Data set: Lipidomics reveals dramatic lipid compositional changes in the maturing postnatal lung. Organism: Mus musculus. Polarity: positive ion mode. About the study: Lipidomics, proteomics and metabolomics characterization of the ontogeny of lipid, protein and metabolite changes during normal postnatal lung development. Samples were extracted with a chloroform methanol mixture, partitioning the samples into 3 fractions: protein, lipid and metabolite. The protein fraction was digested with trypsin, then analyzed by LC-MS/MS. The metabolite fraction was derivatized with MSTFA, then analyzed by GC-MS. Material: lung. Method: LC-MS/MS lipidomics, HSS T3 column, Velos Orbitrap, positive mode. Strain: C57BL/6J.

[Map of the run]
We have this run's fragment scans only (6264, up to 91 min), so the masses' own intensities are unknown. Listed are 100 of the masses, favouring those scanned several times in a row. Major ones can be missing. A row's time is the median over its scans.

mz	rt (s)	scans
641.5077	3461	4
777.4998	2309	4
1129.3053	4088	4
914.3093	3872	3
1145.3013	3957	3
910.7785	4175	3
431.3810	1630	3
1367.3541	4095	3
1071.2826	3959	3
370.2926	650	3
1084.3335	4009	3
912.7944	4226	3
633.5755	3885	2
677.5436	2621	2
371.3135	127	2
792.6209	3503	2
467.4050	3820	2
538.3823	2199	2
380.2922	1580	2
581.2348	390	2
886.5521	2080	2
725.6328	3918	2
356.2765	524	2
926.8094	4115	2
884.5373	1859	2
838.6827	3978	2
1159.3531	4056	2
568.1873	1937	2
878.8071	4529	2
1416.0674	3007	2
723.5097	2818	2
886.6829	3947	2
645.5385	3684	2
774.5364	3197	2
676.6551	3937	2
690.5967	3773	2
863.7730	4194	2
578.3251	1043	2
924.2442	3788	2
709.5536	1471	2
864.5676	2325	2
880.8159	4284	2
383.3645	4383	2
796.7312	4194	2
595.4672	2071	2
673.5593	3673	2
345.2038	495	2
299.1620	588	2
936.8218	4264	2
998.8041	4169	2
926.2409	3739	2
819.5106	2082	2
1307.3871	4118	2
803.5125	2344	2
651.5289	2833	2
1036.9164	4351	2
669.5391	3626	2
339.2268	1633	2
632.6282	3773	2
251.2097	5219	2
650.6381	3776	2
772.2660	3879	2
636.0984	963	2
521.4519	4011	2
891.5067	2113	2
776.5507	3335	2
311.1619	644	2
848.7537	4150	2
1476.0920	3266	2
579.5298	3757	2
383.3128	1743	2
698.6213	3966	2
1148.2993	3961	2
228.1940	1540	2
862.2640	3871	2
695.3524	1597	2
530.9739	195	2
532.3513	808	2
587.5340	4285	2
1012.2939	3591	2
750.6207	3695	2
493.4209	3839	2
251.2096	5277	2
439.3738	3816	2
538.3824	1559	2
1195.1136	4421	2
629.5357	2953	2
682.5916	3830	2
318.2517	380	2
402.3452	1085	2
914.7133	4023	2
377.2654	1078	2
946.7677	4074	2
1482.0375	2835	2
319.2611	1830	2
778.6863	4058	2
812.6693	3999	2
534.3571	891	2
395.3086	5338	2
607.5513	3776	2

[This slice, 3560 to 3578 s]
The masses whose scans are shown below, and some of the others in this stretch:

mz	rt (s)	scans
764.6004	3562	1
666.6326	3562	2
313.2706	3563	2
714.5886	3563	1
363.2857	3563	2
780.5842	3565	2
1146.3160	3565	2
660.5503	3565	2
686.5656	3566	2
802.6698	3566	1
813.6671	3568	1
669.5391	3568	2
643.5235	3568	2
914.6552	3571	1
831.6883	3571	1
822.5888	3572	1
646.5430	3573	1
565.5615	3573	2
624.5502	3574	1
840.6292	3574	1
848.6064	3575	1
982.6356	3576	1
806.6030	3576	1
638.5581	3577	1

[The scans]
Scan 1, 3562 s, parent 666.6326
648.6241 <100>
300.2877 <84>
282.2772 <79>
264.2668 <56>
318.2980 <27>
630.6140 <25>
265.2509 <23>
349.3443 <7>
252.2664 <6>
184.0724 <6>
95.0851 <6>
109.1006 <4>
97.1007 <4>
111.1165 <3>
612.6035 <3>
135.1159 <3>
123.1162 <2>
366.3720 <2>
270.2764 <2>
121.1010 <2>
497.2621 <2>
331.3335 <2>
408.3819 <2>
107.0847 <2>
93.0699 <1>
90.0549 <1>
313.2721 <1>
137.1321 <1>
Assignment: Tentatively the lipid Cer 42:1;O3 (C42H83NO4, [M+H]+).
Fragment ions: 648.6241: C42H82NO3+ (loss of H2O) | 630.6140: C42H80NO2+ (loss of 2 H2O) | 349.3443: C24H45O+ | 318.2980: C18H40NO3+ | 300.2877: C18H38NO2+ | 282.2772: C18H36NO+ | 265.2509: C18H33O+ | 264.2668: C18H34N+ | 252.2664: C17H34N+ | 109.1006: C8H13+ | 97.1007: C7H13+ | 95.0851: C7H11+

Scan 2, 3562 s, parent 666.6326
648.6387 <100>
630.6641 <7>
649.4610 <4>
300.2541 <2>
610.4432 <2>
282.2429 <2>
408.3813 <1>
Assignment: Ion formula C42H84NO4+; adduct and structure open. A better scan would help confirm this. Some main peaks are unassigned, so the spectrum may be mixed.

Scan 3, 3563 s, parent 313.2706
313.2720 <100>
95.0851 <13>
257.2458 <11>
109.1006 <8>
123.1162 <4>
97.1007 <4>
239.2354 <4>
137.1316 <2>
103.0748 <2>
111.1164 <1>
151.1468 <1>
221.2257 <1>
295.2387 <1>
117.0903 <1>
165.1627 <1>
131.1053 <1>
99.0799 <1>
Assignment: Ion formula C19H37O3+; adduct and structure open. Class: Glycerolipids.
Fragment ions: 313.2720: C19H37O3+ precursor | 257.2458: C16H33O2+ (loss of C3H4O) | 239.2354: C16H31O+ (loss of C3H6O2) | 221.2257: C16H29+ (loss of C3H8O3) | 165.1627: C12H21+ | 151.1468: C11H19+ | 137.1316: C10H17+ | 131.1053: C7H15O2+ | 123.1162: C9H15+ | 117.0903: C6H13O2+ | 111.1164: C8H15+ | 109.1006: C8H13+ | 103.0748: C5H11O2+ | 99.0799: C6H11O+ | 97.1007: C7H13+ | 95.0851: C7H11+

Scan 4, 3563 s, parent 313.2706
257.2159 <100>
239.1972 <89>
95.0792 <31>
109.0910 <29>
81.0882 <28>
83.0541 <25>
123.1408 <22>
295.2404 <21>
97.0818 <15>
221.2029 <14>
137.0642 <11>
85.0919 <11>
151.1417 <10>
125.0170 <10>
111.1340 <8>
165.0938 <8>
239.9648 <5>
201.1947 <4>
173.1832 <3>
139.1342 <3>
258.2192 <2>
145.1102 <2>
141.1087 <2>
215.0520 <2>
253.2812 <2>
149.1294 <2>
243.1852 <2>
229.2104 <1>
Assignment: Ion formula C19H37O3+; adduct and structure open. A better scan would help confirm this. Some main peaks are unassigned, so the spectrum may be mixed.

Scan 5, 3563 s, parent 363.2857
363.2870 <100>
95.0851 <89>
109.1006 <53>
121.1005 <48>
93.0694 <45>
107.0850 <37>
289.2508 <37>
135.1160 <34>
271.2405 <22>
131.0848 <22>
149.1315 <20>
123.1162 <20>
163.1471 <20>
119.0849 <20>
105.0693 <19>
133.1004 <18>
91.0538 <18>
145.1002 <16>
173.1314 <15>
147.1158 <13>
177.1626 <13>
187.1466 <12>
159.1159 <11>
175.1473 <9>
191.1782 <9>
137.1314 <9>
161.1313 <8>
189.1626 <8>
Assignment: Ion formula C23H39O3+; adduct and structure open. Class: Glycerolipids.
Fragment ions: 363.2870: C23H39O3+ precursor | 289.2508: C20H33O+ (loss of C3H6O2) | 271.2405: C20H31+ (loss of C3H8O3) | 191.1782: C14H23+ | 189.1626: C14H21+ | 187.1466: C14H19+ | 177.1626: C13H21+ | 175.1473: C13H19+ | 173.1314: C13H17+ | 163.1471: C12H19+ | 161.1313: C12H17+ | 159.1159: C12H15+ | 149.1315: C11H17+ | 147.1158: C11H15+ | 145.1002: C11H13+ | 137.1314: C10H17+ | 135.1160: C10H15+ | 133.1004: C10H13+ | 131.0848: C10H11+ | 123.1162: C9H15+ | 121.1005: C9H13+ | 119.0849: C9H11+ | 109.1006: C8H13+ | 107.0850: C8H11+ | 105.0693: C8H9+ | 95.0851: C7H11+ | 93.0694: C7H9+ | 91.0538: C7H7+

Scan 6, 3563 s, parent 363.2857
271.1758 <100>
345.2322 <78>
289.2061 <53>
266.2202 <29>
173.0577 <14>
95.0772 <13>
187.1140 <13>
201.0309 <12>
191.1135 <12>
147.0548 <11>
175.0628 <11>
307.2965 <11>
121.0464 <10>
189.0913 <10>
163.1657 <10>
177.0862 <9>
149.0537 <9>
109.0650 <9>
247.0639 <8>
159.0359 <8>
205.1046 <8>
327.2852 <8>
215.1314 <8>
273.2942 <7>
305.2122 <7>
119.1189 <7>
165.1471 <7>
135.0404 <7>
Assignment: Ion formula C23H39O3+; adduct and structure open. A better scan would help confirm this. Some main peaks are unassigned, so the spectrum may be mixed.

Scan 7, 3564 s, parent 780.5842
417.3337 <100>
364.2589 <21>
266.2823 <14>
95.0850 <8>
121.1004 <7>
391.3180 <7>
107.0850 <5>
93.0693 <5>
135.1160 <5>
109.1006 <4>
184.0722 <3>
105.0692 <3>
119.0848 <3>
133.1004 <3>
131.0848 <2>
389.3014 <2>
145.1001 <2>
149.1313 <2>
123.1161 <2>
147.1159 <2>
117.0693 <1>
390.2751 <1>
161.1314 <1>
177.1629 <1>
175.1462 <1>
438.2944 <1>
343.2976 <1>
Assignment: Ion formula C45H83NO7P+; adduct and structure open. Class: Glycerophospholipids.
Fragment ions: 417.3337: C27H45O3+ | 391.3180: C25H43O3+ | 364.2589: C18H39NO4P+ | 266.2823: C18H36N+ | 135.1160: C10H15+ | 121.1004: C9H13+ | 109.1006: C8H13+ | 107.0850: C8H11+ | 95.0850: C7H11+ | 93.0693: C7H9+

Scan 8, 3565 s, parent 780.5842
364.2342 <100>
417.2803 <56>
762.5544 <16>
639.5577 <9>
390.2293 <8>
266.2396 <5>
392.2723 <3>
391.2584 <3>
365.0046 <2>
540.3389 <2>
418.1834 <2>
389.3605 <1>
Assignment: Tentative composition C45H83NO7P+.
Fragment ions: 762.5544: C45H79O7P+•

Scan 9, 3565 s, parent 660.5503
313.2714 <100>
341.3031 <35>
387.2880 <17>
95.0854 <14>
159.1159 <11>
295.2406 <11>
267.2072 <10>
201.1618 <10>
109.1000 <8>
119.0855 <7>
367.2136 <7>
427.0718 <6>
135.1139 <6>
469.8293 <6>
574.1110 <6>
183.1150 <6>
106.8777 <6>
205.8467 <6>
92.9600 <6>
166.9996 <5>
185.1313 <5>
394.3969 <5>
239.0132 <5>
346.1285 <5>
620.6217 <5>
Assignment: Likely formula C41H70O5 ([M+NH4]+, ion C41H74NO5+). Class: Glycerolipids.
Fragment ions: 387.2880: C25H39O3+ | 341.3031: C21H41O3+ | 313.2714: C19H37O3+ | 295.2406: C22H31+ | 201.1618: C15H21+ | 185.1313: C14H17+ | 183.1150: C14H15+ | 159.1159: C12H15+ | 119.0855: C9H11+ | 109.1000: C8H13+ | 95.0854: C7H11+

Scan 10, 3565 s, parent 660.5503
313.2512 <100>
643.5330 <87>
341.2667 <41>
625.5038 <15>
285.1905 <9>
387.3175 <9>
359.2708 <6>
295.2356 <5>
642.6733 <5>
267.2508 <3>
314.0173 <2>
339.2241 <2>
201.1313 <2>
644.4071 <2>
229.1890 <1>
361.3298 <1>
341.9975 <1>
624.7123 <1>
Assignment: Tentative composition C41H74NO5+.
Fragment ions: 359.2708: C27H35+ | 341.2667: C20H37O4+ | 313.2512: C22H33O+

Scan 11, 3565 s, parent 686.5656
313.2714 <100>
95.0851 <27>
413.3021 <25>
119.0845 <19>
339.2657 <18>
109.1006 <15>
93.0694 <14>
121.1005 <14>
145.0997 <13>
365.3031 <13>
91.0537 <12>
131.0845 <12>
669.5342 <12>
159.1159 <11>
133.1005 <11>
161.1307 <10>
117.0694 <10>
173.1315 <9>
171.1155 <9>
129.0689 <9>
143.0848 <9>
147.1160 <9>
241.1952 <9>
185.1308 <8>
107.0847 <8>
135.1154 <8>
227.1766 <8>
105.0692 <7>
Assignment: Likely formula C43H72O5 ([M+NH4]+, ion C43H76NO5+). Class: Glycerolipids.
Fragment ions: 413.3021: C27H41O3+ | 365.3031: C23H41O3+ | 339.2657: C24H35O+ | 313.2714: C19H37O3+ | 185.1308: C14H17+ | 173.1315: C13H17+ | 171.1155: C13H15+ | 161.1307: C12H17+ | 159.1159: C12H15+ | 147.1160: C11H15+ | 145.0997: C11H13+ | 143.0848: C11H11+ | 135.1154: C10H15+ | 133.1005: C10H13+ | 131.0845: C10H11+ | 129.0689: C10H9+ | 121.1005: C9H13+ | 119.0845: C9H11+ | 117.0694: C9H9+ | 109.1006: C8H13+ | 107.0847: C8H11+ | 105.0692: C8H9+ | 95.0851: C7H11+ | 93.0694: C7H9+ | 91.0537: C7H7+

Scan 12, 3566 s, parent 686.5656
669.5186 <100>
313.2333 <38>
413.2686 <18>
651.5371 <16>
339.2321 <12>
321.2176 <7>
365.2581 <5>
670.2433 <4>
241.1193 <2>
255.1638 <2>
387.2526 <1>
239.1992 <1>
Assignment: Tentative composition C43H76NO5+. A better scan would help confirm this. Some main peaks are unassigned, so the spectrum may be mixed.

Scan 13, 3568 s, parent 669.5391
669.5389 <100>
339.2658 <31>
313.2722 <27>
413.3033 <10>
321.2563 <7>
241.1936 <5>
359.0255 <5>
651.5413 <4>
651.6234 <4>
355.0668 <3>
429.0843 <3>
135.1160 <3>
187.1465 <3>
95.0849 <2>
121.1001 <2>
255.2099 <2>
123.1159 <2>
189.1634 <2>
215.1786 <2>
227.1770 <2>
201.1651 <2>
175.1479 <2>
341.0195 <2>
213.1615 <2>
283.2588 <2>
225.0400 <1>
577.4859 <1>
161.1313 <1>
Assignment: Appears at about the same time as scan 11, and the two masses fit one molecule, C43H72O5, as [M+NH4]+ there and [M+H]+ here. That would make the ion C43H73O5+.
Fragment ions: 669.5389: C43H73O5+ precursor | 413.3033: C27H41O3+ | 339.2658: C24H35O+ | 321.2563: C24H33+ | 313.2722: C19H37O3+ | 255.2099: C19H27+ | 241.1936: C18H25+ | 227.1770: C17H23+ | 215.1786: C16H23+ | 213.1615: C16H21+ | 189.1634: C14H21+ | 187.1465: C14H19+ | 175.1479: C13H19+ | 161.1313: C12H17+ | 135.1160: C10H15+ | 123.1159: C9H15+ | 121.1001: C9H13+ | 95.0849: C7H11+

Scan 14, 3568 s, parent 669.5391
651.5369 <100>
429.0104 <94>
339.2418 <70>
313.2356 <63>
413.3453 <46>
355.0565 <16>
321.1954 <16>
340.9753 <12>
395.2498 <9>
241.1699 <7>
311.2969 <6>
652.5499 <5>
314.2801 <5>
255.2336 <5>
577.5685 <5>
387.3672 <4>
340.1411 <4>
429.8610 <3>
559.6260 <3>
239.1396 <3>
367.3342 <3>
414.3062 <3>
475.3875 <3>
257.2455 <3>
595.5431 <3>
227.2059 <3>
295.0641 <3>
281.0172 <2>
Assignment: Comes out with scan 11, and the two masses fit one molecule, C43H72O5, as [M+NH4]+ there and [M+H]+ here. So this ion is probably C43H73O5+.

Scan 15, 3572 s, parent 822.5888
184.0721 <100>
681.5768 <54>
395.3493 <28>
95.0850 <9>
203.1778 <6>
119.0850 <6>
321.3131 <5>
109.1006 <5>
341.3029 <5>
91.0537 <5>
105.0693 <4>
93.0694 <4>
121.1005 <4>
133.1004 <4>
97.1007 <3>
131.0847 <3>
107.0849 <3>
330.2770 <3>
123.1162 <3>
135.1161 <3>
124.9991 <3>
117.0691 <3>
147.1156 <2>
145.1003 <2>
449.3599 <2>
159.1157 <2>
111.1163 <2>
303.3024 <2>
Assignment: Tentative composition C47H85NO8P+. Class: Glycerophospholipids.
Fragment ions: 681.5768: C45H77O4+ | 395.3493: C25H47O3+ | 341.3029: C21H41O3+ | 321.3131: C22H41O+ | 203.1778: C15H23+ | 184.0721: C5H15NO4P+ | 119.0850: C9H11+ | 109.1006: C8H13+ | 105.0693: C8H9+ | 95.0850: C7H11+ | 93.0694: C7H9+ | 91.0537: C7H7+

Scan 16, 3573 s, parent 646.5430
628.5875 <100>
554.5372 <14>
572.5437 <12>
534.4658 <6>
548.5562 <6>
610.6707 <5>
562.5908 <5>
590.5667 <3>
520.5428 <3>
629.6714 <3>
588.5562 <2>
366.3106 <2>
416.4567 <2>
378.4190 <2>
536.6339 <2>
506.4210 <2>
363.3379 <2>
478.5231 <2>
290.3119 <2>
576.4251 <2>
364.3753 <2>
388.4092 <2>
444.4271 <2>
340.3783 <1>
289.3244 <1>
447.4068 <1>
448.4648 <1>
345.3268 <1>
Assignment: Tentative composition C41H73O5+. What was isolated is the M+1 isotope of that ion.

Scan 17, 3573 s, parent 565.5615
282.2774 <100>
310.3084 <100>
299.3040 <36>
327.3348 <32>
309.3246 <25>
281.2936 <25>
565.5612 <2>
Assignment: [M+H]+ of C36H72N2O2; probably N-[2-(hexadecanoylamino)ethyl]octadecanamide, CCCCCCCCCCCCCCCCCC(=O)NCCNC(=O)CCCCCCCCCCCCCCC or a near isomer. Class: Fatty Acyls.
Fragment ions: 565.5612: C36H73N2O2+ precursor | 327.3348: C20H43N2O+ | 310.3084: C20H40NO+ | 309.3246: C20H41N2+ | 299.3040: C18H39N2O+ | 282.2774: C18H36NO+ | 281.2936: C18H37N2+

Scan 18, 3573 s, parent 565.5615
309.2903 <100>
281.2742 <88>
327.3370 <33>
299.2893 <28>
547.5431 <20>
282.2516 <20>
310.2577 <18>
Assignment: Ion formula C36H73N2O2+; adduct and structure open. A better scan would help confirm this. Some main peaks are unassigned, so the spectrum may be mixed.

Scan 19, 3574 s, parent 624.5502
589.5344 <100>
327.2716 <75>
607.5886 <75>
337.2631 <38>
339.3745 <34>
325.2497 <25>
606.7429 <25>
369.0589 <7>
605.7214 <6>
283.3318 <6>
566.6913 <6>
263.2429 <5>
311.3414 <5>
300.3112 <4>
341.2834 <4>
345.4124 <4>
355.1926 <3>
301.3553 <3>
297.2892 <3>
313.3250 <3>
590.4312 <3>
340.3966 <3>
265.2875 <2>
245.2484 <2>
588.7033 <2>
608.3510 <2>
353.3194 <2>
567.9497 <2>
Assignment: Tentative composition C38H74NO5+. A better scan would help confirm this. Some main peaks are unassigned, so the spectrum may be mixed.

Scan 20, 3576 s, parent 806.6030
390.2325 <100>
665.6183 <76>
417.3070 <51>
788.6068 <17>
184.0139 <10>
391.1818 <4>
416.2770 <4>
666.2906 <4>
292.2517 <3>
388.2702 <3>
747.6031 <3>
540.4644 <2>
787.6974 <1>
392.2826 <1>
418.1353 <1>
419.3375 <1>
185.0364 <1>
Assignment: Tentative composition C47H85NO7P+. A better scan would help confirm this.
Fragment ions: 665.6183: C46H81O2+ | 416.2770: C25H38NO4+ | 184.0139: C7H7NO3P+

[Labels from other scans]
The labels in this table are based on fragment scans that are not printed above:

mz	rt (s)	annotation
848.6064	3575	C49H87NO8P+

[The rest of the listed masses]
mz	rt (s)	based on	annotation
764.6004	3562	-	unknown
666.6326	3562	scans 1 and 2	tentatively Cer 42:1;O3, C42H83NO4 [M+H]+
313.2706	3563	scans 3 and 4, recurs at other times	C19H37O3+ (perhaps background, or a peak's tail)
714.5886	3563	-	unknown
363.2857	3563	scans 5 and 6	C23H39O3+
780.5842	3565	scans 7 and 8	C45H83NO7P+
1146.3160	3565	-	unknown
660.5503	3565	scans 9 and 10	probably C41H70O5 [M+NH4]+
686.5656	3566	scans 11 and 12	probably C43H72O5 [M+NH4]+
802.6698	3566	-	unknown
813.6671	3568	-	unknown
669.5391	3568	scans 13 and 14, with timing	probably [M+H]+ of the molecule that gives 686.5656 (C43H72O5)
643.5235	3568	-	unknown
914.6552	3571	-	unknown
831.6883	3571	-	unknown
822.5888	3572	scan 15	tentatively C47H85NO8P+
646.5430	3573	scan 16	perhaps an isotope peak of C41H73O5+
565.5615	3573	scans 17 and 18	likely N-[2-(hexadecanoylamino)ethyl]octadecanamide or an isomer, C36H72N2O2 [M+H]+, usually a lab contaminant
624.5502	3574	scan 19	tentatively C38H74NO5+ (the spectrum may be mixed)
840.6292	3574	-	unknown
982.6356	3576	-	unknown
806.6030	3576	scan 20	tentatively C47H85NO7P+
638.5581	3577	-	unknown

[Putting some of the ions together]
- At 3566 s, 2 masses probably come from one molecule, C43H72O5: 686.5656 [M+NH4]+ and 669.5391 [M+H]+.